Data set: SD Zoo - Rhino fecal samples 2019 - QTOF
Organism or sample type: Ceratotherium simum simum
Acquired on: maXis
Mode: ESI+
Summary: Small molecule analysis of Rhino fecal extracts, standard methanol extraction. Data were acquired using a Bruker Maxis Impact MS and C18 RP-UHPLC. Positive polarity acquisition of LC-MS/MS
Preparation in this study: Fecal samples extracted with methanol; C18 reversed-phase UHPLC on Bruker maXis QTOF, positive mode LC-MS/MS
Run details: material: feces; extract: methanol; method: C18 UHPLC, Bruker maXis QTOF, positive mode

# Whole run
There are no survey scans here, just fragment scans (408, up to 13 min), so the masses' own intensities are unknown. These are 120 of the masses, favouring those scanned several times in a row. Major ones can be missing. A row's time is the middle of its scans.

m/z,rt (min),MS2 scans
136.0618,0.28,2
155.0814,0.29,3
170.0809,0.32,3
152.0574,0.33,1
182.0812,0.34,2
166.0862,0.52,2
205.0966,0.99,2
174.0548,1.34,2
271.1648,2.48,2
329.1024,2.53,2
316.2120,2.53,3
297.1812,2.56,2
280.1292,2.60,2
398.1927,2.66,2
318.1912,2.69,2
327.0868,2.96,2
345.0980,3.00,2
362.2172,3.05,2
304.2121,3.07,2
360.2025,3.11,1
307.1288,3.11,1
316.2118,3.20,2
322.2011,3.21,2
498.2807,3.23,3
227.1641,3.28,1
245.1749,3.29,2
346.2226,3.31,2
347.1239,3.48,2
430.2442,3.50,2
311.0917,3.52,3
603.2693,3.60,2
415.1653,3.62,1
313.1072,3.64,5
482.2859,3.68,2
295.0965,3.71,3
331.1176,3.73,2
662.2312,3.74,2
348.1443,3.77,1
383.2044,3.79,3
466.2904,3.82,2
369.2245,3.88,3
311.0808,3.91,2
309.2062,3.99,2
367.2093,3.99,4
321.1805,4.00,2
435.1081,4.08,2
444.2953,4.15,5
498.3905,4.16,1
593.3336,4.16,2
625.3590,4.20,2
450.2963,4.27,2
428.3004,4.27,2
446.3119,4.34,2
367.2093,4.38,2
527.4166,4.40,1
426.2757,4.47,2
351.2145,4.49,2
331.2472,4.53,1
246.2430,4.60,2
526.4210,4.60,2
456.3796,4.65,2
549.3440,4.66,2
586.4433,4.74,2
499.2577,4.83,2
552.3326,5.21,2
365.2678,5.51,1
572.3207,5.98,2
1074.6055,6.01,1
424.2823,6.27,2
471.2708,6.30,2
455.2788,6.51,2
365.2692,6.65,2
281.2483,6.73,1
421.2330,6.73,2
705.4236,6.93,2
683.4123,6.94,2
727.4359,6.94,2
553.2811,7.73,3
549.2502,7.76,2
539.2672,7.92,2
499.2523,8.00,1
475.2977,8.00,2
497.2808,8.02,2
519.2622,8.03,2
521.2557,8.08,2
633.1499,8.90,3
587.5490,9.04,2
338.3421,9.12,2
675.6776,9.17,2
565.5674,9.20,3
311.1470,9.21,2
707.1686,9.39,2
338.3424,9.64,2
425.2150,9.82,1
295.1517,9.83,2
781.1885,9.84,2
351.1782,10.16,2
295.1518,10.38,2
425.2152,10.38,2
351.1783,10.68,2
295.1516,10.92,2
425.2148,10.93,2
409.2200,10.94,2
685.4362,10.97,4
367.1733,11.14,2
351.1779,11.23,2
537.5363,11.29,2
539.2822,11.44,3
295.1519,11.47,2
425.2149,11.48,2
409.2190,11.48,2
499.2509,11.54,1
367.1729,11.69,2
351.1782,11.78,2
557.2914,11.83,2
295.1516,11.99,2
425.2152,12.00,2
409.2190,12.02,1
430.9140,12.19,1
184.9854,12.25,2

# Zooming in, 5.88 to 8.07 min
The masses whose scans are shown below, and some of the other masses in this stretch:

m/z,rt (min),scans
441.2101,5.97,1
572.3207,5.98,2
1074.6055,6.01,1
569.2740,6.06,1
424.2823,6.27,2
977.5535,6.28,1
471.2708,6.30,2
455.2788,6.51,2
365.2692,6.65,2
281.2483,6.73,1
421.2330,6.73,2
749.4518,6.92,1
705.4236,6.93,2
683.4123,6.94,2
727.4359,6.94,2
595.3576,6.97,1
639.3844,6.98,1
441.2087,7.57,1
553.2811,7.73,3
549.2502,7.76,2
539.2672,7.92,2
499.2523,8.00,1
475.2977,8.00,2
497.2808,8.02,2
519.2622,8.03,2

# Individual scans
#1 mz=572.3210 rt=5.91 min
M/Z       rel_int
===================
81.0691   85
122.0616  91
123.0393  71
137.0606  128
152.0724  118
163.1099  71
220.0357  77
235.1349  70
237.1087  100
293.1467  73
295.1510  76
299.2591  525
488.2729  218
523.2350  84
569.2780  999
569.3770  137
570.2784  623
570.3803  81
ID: By mass alone: 137.0606 C8H9O2+, 81.0691 C6H9+.

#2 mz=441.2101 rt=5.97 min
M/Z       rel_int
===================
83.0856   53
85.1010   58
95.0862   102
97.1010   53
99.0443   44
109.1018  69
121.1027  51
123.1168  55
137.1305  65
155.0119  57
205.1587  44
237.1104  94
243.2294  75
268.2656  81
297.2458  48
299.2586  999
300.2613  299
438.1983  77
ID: By mass alone: 123.1168 C9H15+, 109.1018 C8H13+, 97.1010 C7H13+, 95.0862 C7H11+, 85.1010 C6H13+, 83.0856 C6H11+.

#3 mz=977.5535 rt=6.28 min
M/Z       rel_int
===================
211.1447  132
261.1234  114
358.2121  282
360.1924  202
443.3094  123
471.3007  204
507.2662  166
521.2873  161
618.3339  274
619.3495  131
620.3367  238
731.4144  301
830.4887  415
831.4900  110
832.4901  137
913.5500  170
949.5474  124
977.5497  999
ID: [M+H]+ of C51H76N8O9S; a weak lead is Cyclolinopeptide E, CCC(C)C1NC(=O)C(Cc2ccccc2)NC(=O)C(C(C)CC)NC(=O)C2CCCN2C(=O)C(Cc2ccccc2)NC(=O)C(C(C)C)NC(=O)C(C(C)CC)NC(=O)C(CC[S+](C)[O-])NC1=O or something close to it. (p = 0.52) Class: Carboxylic acids and derivatives. A better scan would help confirm this.

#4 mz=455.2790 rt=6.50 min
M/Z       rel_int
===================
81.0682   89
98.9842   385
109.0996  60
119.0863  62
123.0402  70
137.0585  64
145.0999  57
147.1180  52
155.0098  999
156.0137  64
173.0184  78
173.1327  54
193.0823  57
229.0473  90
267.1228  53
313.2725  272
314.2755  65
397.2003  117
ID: Tentative composition C21H44O8P+. (p = 0.71). Class: Glycerophospholipids. A better scan would help confirm this.
Assigned peaks:
397.2003 C17H34O8P+
313.2725 C19H37O3+
229.0473 C6H14O7P+
173.1327 C13H17+
155.0098 C3H8O5P+
119.0863 C9H11+
98.9842 H4O4P+

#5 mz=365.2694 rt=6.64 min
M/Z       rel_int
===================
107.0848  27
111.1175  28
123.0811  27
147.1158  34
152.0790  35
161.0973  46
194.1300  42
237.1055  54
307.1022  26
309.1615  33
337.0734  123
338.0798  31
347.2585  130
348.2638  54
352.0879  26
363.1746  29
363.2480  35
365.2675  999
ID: Tentative composition C22H37O4+.

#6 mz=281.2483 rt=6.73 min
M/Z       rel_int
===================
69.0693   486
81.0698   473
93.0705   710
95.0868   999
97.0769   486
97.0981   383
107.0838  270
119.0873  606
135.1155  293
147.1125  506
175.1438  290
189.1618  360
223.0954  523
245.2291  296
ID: Tentative composition C18H33O2+. A better scan would help confirm this.

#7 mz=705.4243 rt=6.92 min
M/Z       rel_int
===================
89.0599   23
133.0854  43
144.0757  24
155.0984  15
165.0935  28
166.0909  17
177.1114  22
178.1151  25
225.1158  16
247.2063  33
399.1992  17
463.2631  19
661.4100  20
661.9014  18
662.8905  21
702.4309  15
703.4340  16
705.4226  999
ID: Tentative composition C32H65O16+. A better scan would help confirm this.

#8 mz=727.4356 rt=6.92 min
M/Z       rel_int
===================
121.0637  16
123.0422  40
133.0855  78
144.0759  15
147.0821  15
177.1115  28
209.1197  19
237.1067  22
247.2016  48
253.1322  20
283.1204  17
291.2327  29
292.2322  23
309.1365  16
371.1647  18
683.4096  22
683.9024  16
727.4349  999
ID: By mass alone: 144.0759 C5H10N3O2+.

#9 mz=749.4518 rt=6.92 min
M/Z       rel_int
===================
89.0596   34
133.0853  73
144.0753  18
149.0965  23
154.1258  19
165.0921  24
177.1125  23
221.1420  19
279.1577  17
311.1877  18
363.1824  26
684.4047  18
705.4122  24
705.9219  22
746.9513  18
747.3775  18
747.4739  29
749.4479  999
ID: Tentative composition C34H69O17+.

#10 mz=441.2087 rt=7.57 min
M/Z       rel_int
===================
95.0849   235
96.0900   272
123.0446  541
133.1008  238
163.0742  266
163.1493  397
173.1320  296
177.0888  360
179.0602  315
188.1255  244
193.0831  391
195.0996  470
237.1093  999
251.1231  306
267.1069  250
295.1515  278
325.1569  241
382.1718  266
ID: C20H34NaO9+; most likely C20H34O9 as [M+Na]+. No structure assigned. A better scan would help confirm this. (p = 0.80).
Assigned peaks:
295.1515 C14H24NaO5+
267.1069 C10H19O8+
237.1093 C11H18NaO4+
195.0996 C9H16NaO3+
193.0831 C9H14NaO3+
177.0888 C9H14NaO2+
173.1320 C13H17+
133.1008 C10H13+
123.0446 C7H7O2+
95.0849 C7H11+

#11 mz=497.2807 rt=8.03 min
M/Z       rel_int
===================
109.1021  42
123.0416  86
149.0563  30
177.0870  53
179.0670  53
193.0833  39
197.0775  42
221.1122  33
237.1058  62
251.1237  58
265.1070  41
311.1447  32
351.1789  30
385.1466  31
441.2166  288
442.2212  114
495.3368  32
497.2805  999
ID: Tentatively Cc1c(C)c(S(=O)(=O)NC(N)=NCCCC(N)C(=O)OC(C)(C)C)c(C)c2c1OC(C)(C)CC2 (C24H40N4O5S, [M+H]+). A better scan would help confirm this. (p = 0.52).
Possible structures for C24H40N4O5S [M+H]+ (probability):
Cc1c(C)c(S(=O)(=O)NC(N)=NCCCC(N)C(=O)OC(C)(C)C)c(C)c2c1OC(C)(C)CC2: 52%
none of these: 48%
Assigned peaks:
497.2805 C24H41N4O5S+ precursor
441.2166 C20H33N4O5S+
237.1058 C12H17N2OS+
193.0833 C9H11N3O2+•
179.0670 C5H11N2O5+
177.0870 C6H13N2O4+
149.0563 C4H9N2O4+
109.1021 C8H13+

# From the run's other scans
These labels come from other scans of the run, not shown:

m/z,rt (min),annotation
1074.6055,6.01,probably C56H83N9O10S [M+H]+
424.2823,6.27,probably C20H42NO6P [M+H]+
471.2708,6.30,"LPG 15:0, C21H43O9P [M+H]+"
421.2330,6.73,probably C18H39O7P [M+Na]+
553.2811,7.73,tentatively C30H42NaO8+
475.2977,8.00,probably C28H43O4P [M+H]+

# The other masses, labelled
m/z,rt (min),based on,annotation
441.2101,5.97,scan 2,not assigned
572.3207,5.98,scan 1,not assigned
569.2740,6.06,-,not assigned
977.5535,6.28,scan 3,"tentatively Cyclolinopeptide E or an isomer, C51H76N8O9S [M+H]+"
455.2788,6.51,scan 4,tentatively C21H44O8P+
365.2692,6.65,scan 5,tentatively C22H37O4+
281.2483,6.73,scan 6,tentatively C18H33O2+
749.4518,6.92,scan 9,"tentatively C34H69O17+, in a PEG-type series, so probably a contaminant"
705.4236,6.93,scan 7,"tentatively C32H65O16+, in a PEG-type series, so probably a contaminant"
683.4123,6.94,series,"likely an ethoxylated polymer, in a series with steps of C2H4O"
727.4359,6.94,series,"likely an ethoxylated polymer, in a series with steps of C2H4O"
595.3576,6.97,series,"likely an ethoxylated polymer, in a series with steps of C2H4O"
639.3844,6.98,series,"likely an ethoxylated polymer, in a series with steps of C2H4O"
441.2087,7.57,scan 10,probably C20H34O9 [M+Na]+
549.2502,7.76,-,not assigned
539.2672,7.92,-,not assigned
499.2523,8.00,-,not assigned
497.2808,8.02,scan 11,"tentatively Cc1c(C)c(S(=O)(=O)NC(N)=NCCCC(N)C(=O)OC(C)(C)C)c(C)c2c1OC(C)(C)CC2, C24H40N4O5S [M+H]+"
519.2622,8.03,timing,probably [M+Na]+ of the molecule that gives 497.2808 (C24H40N4O5S)

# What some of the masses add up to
- At 8.02 min, 2 masses probably come from one molecule, tentatively Cc1c(C)c(S(=O)(=O)NC(N)=NCCCC(N)C(=O)OC(C)(C)C)c(C)c2c1OC(C)(C)CC2 (C24H40N4O5S): 497.2808 [M+H]+ and 519.2622 [M+Na]+.